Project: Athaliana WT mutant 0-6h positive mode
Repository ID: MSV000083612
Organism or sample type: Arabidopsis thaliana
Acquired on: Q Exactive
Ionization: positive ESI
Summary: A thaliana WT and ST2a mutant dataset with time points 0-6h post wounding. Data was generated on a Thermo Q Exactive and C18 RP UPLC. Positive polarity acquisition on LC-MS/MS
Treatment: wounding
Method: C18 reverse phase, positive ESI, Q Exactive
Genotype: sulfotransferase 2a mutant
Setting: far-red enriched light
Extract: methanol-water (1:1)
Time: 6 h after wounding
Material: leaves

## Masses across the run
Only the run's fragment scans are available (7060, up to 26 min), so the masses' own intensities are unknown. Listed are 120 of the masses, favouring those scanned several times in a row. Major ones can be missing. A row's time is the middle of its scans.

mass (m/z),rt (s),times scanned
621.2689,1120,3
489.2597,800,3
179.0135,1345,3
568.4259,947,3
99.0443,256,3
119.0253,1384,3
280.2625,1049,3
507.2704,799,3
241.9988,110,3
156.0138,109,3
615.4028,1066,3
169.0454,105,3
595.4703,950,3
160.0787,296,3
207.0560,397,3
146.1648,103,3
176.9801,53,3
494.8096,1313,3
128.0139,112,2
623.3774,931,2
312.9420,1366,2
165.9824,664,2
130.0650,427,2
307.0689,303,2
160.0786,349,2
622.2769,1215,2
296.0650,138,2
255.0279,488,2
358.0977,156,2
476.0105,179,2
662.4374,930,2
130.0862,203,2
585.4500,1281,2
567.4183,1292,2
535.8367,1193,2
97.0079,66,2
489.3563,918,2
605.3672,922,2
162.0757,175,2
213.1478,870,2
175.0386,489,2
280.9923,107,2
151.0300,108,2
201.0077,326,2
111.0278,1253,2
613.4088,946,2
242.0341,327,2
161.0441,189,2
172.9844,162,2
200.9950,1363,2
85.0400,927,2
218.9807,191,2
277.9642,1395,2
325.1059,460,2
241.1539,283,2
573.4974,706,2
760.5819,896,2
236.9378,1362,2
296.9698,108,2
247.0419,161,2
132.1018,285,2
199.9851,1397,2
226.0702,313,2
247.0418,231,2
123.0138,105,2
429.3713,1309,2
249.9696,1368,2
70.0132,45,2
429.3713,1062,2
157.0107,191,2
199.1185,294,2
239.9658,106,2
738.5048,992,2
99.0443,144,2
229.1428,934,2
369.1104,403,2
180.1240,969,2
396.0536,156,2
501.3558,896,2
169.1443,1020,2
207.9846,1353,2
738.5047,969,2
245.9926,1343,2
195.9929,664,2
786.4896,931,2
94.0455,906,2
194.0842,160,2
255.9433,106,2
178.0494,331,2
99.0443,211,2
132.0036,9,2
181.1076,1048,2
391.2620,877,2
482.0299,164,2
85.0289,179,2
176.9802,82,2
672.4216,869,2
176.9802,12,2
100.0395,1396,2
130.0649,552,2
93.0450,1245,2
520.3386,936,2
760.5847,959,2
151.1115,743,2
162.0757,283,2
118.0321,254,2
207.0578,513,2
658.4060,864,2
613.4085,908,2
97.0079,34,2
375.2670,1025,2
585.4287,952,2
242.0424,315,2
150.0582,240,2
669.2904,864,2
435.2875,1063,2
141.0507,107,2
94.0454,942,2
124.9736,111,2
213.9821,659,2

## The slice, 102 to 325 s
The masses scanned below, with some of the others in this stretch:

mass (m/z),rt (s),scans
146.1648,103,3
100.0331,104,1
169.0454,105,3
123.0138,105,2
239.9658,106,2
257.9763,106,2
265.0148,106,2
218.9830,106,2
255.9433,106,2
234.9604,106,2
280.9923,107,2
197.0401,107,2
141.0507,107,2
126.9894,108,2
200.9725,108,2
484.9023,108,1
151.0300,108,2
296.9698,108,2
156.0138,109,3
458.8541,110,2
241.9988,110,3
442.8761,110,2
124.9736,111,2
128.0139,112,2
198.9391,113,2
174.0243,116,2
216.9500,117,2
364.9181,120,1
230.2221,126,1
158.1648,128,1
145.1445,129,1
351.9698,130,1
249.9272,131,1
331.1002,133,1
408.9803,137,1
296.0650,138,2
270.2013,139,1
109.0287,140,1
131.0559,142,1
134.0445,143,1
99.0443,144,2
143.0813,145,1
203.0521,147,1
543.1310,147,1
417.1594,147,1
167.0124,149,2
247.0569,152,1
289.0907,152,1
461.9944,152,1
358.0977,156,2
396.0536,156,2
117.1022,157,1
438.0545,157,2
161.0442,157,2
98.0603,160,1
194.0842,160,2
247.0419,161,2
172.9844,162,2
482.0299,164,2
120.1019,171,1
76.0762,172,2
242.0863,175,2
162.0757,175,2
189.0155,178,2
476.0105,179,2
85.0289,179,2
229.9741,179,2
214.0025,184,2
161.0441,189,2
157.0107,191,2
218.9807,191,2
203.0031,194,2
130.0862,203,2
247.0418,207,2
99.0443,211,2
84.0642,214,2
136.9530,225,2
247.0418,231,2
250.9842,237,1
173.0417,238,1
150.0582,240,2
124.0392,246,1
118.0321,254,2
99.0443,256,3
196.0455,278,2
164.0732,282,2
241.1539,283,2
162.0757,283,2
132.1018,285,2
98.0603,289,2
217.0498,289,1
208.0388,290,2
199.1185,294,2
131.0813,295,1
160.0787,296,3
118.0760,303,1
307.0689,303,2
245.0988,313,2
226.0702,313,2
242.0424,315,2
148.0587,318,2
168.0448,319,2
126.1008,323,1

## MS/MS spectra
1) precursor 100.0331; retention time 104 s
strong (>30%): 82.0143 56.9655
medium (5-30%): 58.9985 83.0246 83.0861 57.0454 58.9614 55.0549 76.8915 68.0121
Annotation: Low-mass fragments fit 55.0549 C4H7+.

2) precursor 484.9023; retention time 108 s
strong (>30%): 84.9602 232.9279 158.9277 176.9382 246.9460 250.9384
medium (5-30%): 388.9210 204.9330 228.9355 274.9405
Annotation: Reads as inorganic or metal-containing ion. (p = 0.65)

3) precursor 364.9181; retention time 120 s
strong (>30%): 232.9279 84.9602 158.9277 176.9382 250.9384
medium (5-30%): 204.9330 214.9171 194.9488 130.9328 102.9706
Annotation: Reads as inorganic or metal-containing ion. (p = 0.80)

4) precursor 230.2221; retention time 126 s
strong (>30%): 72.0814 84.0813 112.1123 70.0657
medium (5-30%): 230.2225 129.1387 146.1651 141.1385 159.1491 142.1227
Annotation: Likely formula C12H27N3O ([M+H]+, ion C12H28N3O+). (p = 0.96).
Annotated peaks:
- 70.0657 C4H8N+ loss of C8H20N2O
- 72.0814 C4H10N+ loss of C8H18N2O
- 84.0813 C5H10N+ loss of C7H18N2O
- 112.1123 C7H14N+ loss of C5H14N2O
- 129.1387 C7H17N2+ loss of C5H11NO
- 141.1385 C8H17N2+ loss of C4H11NO
- 142.1227 C8H16NO+ loss of C4H12N2
- 146.1651 C7H20N3+ loss of C5H8O
- 159.1491 C8H19N2O+ loss of C4H9N
- 230.2225 C12H28N3O+ (precursor)

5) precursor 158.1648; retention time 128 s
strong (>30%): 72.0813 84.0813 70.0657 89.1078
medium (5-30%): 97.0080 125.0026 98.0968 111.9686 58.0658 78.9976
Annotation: Likely formula C8H19N3 ([M+H]+, ion C8H20N3+). (p = 0.92).
Ranked candidates for C8H19N3 [M+H]+:
- NCC=CCNCCCCN (in silico) (0.15)
- CNCCCNCC=CCN (in silico) (0.03)
- something else (0.82)
Annotated peaks:
- 58.0658 C3H8N+ loss of C5H12N2
- 70.0657 C4H8N+ loss of C4H12N2
- 72.0813 C4H10N+ loss of C4H10N2
- 84.0813 C5H10N+ loss of C3H10N2
- 89.1078 C4H13N2+ loss of C4H7N
- 98.0968 C6H12N+ loss of C2H8N2

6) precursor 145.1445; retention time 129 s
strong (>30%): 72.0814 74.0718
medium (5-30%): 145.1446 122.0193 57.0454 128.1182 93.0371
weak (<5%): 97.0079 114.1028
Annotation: Likely formula C6H16N4 ([M+H]+, ion C6H17N4+). (p = 0.99).
Ranked candidates for C6H16N4 [M+H]+:
- N6-Methylagmatine, CNC(=N)NCCCCN (0.15)
- something else (0.85)
Annotated peaks:
- 57.0454 C2H5N2+ loss of C4H12N2
- 72.0814 C4H10N+ loss of C2H7N3
- 114.1028 C5H12N3+ loss of CH5N
- 128.1182 C6H14N3+ loss of NH3
- 145.1446 C6H17N4+ (precursor)

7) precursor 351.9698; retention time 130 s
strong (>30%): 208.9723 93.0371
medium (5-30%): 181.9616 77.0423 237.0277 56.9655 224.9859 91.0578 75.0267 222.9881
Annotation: No confident match or formula.

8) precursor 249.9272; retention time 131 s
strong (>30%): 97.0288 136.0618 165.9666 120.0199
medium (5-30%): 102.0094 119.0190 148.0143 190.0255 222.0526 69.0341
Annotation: No annotation.

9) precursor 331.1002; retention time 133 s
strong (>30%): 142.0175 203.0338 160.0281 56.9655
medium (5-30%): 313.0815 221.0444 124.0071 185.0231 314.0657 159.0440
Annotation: Composition C10H20KN4O6+; not identified further. Another ion of the same compound would help confirm this. (p = 0.91).
Annotated peaks:
- 160.0281 C6H7KN3+
- 185.0231 C7H6KN4+
- 203.0338 C7H8KN4O+
- 221.0444 C7H10KN4O2+

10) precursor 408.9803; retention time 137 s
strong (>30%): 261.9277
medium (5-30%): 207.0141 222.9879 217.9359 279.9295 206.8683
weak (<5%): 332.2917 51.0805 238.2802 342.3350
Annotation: Reads as inorganic or metal-containing ion. (p = 0.80)

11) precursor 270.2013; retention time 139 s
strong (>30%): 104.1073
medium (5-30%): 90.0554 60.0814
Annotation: Low-mass fragments fit 104.1073 C5H14NO+, 60.0814 C3H10N+.

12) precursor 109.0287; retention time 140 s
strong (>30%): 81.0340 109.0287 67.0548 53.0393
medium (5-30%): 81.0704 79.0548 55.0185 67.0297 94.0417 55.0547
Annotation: Composition C6H5O2+; not identified further. (p = 1.00).
Ranked candidates:
- 5-Hydroxymethyl-2-furancarboxaldehyde, O=Cc1ccc(CO)o1 as [M+H-H2O]+ (0.35)
- 1,4-benzoquinone, O=C1C=CC(=O)C=C1 as [M+H]+ (0.04)
- something else (0.61)
Annotated peaks:
- 53.0393 C4H5+ loss of C2O2
- 55.0185 C3H3O+ loss of C3H2O
- 81.0340 C5H5O+ loss of CO
- 109.0287 C6H5O2+ (precursor)

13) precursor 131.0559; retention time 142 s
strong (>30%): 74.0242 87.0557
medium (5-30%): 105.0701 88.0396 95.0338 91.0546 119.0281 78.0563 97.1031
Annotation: Tentatively 2-amino-3-azidopropanoic acid, [N-]=[N+]=NCC(N)C(=O)O (C3H6N4O2, [M+H]+). (p = 0.55). Class: Carboxylic acids and derivatives.
Ranked candidates for C3H6N4O2 [M+H]+:
- 2-amino-3-azidopropanoic acid, [N-]=[N+]=NCC(N)C(=O)O (0.55)
- something else (0.45)
Annotated peaks:
- 74.0242 C2H4NO2+ loss of CH3N3

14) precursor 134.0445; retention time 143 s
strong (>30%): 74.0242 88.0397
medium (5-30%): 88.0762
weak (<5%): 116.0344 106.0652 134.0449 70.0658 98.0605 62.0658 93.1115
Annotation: Tentatively Aspartic acid, NC(CC(=O)O)C(=O)O (C4H7NO4, [M+H]+). (p = 0.62). Class: Carboxylic acids and derivatives.
Ranked candidates for C4H7NO4 [M+H]+:
- Aspartic acid, NC(CC(=O)O)C(=O)O (0.62)
- something else (0.38)
Annotated peaks:
- 74.0242 C2H4NO2+ loss of C2H4O2
- 88.0397 C3H6NO2+ loss of CH2O2
- 116.0344 C4H6NO3+ loss of H2O
- 134.0449 C4H8NO4+ (precursor)

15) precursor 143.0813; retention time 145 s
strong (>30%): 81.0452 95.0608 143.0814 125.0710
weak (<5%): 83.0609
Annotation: Likely formula C6H10N2O2 ([M+H]+, ion C6H11N2O2+). (p = 0.98).
Annotated peaks:
- 81.0452 C4H5N2+ loss of C2H6O2
- 95.0608 C5H7N2+ loss of CH4O2
- 125.0710 C6H9N2O+ loss of H2O
- 143.0814 C6H11N2O2+ (precursor)

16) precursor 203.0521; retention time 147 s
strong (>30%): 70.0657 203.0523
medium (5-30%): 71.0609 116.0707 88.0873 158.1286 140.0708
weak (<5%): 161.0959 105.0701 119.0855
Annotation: No annotation.

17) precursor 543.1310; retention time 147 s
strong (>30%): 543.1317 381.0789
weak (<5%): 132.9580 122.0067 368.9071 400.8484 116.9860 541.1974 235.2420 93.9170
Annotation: Best ion formula, uncertain: C21H28NaO15+. (p = 0.70).
Annotated peaks:
- 381.0789 C15H18NaO10+ loss of C6H10O5
- 543.1317 C21H28NaO15+ (precursor)

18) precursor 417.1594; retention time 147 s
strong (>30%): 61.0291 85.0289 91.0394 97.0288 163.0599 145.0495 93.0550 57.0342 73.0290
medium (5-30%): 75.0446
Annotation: Likely formula C15H28O13 ([M+H]+, ion C15H29O13+). (p = 0.95).
Annotated peaks:
- 57.0342 C3H5O+
- 61.0291 C2H5O2+
- 73.0290 C3H5O2+
- 75.0446 C3H7O2+
- 85.0289 C4H5O2+
- 91.0394 C3H7O3+
- 93.0550 C3H9O3+
- 97.0288 C5H5O2+
- 145.0495 C6H9O4+
- 163.0599 C6H11O5+

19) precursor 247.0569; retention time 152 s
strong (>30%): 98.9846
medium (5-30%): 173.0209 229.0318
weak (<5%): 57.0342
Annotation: Likely formula C6H15O8P ([M+H]+, ion C6H16O8P+). (p = 0.98).
Ranked candidates for C6H15O8P [M+H]+:
- glycero-3-phospho-(1'-glycerol), O=P(O)(OCC(O)CO)OCC(O)CO (0.60)
- O=P(O)(OCC(O)CO)OC(CO)CO (0.04)
- something else (0.36)
Annotated peaks:
- 98.9846 H4O4P+ loss of C6H12O4
- 173.0209 C3H10O6P+ loss of C3H6O2

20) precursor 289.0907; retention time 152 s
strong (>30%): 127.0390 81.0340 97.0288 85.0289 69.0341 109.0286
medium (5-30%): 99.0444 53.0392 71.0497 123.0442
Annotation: Composition C12H17O8+; not identified further. (p = 1.00).
Annotated peaks:
- 53.0392 C4H5+
- 69.0341 C4H5O+
- 71.0497 C4H7O+
- 81.0340 C5H5O+
- 85.0289 C4H5O2+
- 97.0288 C5H5O2+ loss of C7H12O6
- 99.0444 C5H7O2+ loss of C7H10O6
- 109.0286 C6H5O2+ loss of C6H12O6
- 123.0442 C7H7O2+ loss of C5H10O6
- 127.0390 C6H7O3+ loss of C6H10O5

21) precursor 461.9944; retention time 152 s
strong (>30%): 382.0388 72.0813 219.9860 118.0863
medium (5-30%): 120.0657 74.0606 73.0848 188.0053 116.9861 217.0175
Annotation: Tentatively Glucoiberin, C[S+]([O-])CCCC(=NOS(=O)(=O)O)SC1OC(CO)C(O)C(O)C1O or a related isomer (C11H21NO10S3, [M+K]+). (p = 0.56).
Ranked candidates for C11H21NO10S3 [M+K]+:
- Glucoiberin, C[S+]([O-])CCCC(=NOS(=O)(=O)O)SC1OC(CO)C(O)C(O)C1O (0.35)
- something else (0.65)
Annotated peaks:
- 72.0813 C4H10N+
- 74.0606 C3H8NO+
- 118.0863 C5H12NO2+
- 120.0657 C4H10NO3+
- 188.0053 C3H10NO4S2+
- 217.0175 C8H9O5S+
- 382.0388 C11H21KNO7S2+ loss of SO3

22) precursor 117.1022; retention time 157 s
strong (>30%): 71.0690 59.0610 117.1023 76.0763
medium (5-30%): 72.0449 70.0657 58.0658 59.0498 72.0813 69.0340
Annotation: Composition C5H13N2O+; not identified further. (p = 0.99).
Annotated peaks:
- 58.0658 C3H8N+ loss of C2H5NO
- 59.0498 C3H7O+ loss of C2H6N2
- 59.0610 C2H7N2+ loss of C3H6O
- 70.0657 C4H8N+ loss of CH5NO
- 72.0449 C3H6NO+ loss of C2H7N
- 72.0813 C4H10N+ loss of CH3NO
- 76.0763 C3H10NO+ loss of C2H3N
- 117.1023 C5H13N2O+ (precursor)

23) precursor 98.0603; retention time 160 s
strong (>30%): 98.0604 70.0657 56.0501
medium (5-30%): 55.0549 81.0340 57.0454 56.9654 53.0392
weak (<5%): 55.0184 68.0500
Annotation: Best ion formula, uncertain: C5H8NO+. Possibly formed in the source. (p = 0.90).
Annotated peaks:
- 53.0392 C4H5+ loss of CH3NO
- 55.0184 C3H3O+ loss of C2H5N
- 55.0549 C4H7+ loss of HNCO
- 56.0501 C3H6N+ loss of C2H2O
- 68.0500 C4H6N+ loss of CH2O
- 70.0657 C4H8N+ loss of CO
- 81.0340 C5H5O+ loss of NH3
- 98.0604 C5H8NO+ (precursor)

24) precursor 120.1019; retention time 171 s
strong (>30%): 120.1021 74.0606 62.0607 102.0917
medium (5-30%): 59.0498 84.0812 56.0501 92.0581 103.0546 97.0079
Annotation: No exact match. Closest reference: a known compound, CC(CO)NCCCO ([M+H]+ 134.1176), shifted by -14.0157 (-CH2). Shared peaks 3, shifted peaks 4. So [M+H]+ of C5H13NO2. Treat the relationship as a lead only.
Annotated peaks:
- 59.0498 C3H7O+ loss of C2H7NO
- 62.0607 C2H8NO+ loss of C3H6O
- 74.0606 C3H8NO+ loss of C2H6O
- 84.0812 C5H10N+ loss of 2 H2O
- 102.0917 C5H12NO+ loss of H2O
- 120.1021 C5H14NO2+ (precursor)

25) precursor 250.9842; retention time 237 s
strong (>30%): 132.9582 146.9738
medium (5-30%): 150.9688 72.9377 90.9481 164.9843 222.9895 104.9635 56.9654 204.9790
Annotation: Reads as inorganic or metal-containing ion. (p = 0.80)

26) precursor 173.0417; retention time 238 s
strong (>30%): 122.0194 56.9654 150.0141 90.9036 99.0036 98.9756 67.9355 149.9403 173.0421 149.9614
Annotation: No annotation.

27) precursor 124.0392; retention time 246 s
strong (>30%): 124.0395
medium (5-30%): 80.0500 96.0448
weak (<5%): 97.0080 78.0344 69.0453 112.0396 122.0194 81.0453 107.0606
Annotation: Tentatively nicotinic acid, O=C(O)c1cccnc1 (C6H5NO2, [M+H]+). (p = 0.63).
Ranked candidates for C6H5NO2 [M+H]+:
- nicotinic acid, O=C(O)c1cccnc1 (0.63)
- Isonicotinic acid, O=C(O)c1ccncc1 (0.07)
- 1,4-dihydrofuro[3,4-b]pyrrol-6-one, O=C1OCc2cc[nH]c21 (0.03)
- something else (0.27)
Annotated peaks:
- 78.0344 C5H4N+ loss of CH2O2
- 80.0500 C5H6N+ loss of CO2
- 96.0448 C5H6NO+ loss of CO
- 124.0395 C6H6NO2+ (precursor)

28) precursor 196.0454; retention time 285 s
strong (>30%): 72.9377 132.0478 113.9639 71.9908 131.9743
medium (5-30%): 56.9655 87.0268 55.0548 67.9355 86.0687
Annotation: Likely formula C6H13NO2S2 ([M+H]+, ion C6H14NO2S2+). Some main peaks are unassigned, so the spectrum may be mixed.

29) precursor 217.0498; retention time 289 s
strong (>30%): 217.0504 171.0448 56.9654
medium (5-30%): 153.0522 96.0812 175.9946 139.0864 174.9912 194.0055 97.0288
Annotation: Composition C7H14NaO4S+; not identified further. Another ion of the same compound would help confirm this.

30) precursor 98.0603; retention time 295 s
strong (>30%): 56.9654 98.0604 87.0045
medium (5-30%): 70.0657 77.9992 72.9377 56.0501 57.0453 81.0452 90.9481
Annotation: Best ion formula, uncertain: C5H8NO+. This scan alone may not settle the call. Some main peaks are unassigned, so the spectrum may be mixed.

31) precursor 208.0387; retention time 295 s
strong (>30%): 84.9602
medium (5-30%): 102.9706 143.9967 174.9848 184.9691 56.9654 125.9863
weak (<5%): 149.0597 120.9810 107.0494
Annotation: Reads as inorganic or metal-containing ion. (p = 0.80)

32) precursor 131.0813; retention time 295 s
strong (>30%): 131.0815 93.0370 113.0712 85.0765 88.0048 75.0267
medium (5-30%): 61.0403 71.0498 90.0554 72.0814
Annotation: Likely formula C5H10N2O2 ([M+H]+, ion C5H11N2O2+).

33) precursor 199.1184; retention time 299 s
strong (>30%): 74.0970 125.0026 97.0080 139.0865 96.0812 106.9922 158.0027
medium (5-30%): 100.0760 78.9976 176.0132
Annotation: Likely formula C8H14N4O2 ([M+H]+, ion C8H15N4O2+).

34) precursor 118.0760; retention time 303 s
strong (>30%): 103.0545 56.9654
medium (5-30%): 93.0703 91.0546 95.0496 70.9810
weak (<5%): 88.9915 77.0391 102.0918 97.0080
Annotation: Not annotated.

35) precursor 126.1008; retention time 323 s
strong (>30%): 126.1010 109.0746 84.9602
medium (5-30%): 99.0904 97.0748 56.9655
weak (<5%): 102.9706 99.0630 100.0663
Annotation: Mass differences fit NH3 to 109.0746, HCN to 99.0904.

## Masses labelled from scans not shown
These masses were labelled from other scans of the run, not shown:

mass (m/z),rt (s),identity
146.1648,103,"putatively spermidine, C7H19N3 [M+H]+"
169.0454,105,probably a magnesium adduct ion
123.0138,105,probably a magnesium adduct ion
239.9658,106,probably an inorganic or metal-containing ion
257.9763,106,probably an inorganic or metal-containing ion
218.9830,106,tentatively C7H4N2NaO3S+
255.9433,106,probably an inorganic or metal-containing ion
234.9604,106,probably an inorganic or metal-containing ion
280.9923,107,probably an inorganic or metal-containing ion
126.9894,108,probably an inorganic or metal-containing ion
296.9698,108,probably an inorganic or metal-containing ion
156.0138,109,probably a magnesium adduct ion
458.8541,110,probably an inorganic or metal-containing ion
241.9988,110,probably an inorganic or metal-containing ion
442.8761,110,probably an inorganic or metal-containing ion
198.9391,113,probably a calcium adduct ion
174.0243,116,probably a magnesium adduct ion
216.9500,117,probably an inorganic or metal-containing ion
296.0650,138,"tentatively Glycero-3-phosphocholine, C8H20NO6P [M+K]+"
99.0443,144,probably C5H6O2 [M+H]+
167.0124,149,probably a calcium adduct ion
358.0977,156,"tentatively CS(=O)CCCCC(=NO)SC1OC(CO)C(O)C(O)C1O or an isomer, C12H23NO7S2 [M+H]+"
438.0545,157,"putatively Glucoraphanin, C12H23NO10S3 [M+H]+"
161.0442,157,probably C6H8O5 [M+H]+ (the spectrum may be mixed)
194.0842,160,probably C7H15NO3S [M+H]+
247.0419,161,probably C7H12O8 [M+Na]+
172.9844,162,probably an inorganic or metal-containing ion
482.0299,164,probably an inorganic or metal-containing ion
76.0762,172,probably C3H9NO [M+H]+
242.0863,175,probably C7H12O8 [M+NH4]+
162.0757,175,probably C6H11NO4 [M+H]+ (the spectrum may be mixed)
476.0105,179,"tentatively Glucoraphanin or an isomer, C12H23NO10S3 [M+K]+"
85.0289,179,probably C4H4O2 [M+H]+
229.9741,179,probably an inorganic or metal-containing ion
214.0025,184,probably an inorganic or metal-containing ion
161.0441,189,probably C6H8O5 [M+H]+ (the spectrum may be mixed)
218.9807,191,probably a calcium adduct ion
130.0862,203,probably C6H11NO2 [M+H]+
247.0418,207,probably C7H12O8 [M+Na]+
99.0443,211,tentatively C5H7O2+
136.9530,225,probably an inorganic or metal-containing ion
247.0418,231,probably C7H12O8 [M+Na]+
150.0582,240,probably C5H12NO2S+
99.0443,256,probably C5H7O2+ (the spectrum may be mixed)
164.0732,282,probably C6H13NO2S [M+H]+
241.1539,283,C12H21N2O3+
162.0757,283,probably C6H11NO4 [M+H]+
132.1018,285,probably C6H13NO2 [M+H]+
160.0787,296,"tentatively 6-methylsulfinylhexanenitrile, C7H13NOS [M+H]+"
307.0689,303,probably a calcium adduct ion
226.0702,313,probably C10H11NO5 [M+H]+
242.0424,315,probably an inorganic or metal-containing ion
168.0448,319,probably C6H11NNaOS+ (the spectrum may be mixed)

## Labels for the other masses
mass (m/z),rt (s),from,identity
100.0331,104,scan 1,unassigned
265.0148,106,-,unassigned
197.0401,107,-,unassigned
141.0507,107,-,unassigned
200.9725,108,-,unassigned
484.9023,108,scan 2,probably an inorganic or metal-containing ion
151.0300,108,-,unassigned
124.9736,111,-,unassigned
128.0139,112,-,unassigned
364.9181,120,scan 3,probably an inorganic or metal-containing ion
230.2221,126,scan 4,probably C12H27N3O [M+H]+
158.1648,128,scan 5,probably C8H19N3 [M+H]+
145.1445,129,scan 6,probably C6H16N4 [M+H]+
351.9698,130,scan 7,unassigned
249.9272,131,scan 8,unassigned
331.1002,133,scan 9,probably C10H20KN4O6+
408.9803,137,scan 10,probably an inorganic or metal-containing ion
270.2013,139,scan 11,unassigned
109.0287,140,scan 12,C6H5O2+
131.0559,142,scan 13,"tentatively 2-amino-3-azidopropanoic acid, C3H6N4O2 [M+H]+"
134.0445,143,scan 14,"tentatively Aspartic acid, C4H7NO4 [M+H]+"
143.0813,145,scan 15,probably C6H10N2O2 [M+H]+
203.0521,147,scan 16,unassigned
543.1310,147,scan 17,tentatively C21H28NaO15+
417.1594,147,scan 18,probably C15H28O13 [M+H]+
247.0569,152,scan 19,probably C6H15O8P [M+H]+
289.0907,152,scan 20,C12H17O8+
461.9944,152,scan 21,"tentatively Glucoiberin or an isomer, C11H21NO10S3 [M+K]+"
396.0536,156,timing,probably [M+K]+ of the molecule that gives 358.0977 (tentatively CS(=O)CCCCC(=NO)SC1OC(CO)C(O)C(O)C1O or an isomer)
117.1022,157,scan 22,C5H13N2O+
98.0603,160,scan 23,tentatively C5H8NO+
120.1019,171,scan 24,probably C5H13NO2 [M+H]+
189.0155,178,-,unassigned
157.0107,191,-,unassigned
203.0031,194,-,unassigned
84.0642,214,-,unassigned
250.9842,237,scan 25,probably an inorganic or metal-containing ion
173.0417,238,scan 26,unassigned
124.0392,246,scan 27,"tentatively nicotinic acid, C6H5NO2 [M+H]+"
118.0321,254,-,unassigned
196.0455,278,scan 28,probably C6H13NO2S2 [M+H]+ (the spectrum may be mixed)
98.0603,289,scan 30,tentatively C5H8NO+ (the spectrum may be mixed)
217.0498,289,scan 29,probably C7H14NaO4S+
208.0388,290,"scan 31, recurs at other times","probably an inorganic or metal-containing ion (perhaps background, or a peak's tail)"
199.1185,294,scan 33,probably C8H14N4O2 [M+H]+
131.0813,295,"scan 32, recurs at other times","probably C5H10N2O2 [M+H]+ (perhaps background, or a peak's tail)"
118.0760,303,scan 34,unassigned
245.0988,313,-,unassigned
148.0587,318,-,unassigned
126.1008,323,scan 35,unassigned

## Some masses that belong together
- At 156 s, 2 masses probably come from one molecule, tentatively CS(=O)CCCCC(=NO)SC1OC(CO)C(O)C(O)C1O or an isomer (C12H23NO7S2): 358.0977 [M+H]+ and 396.0536 [M+K]+.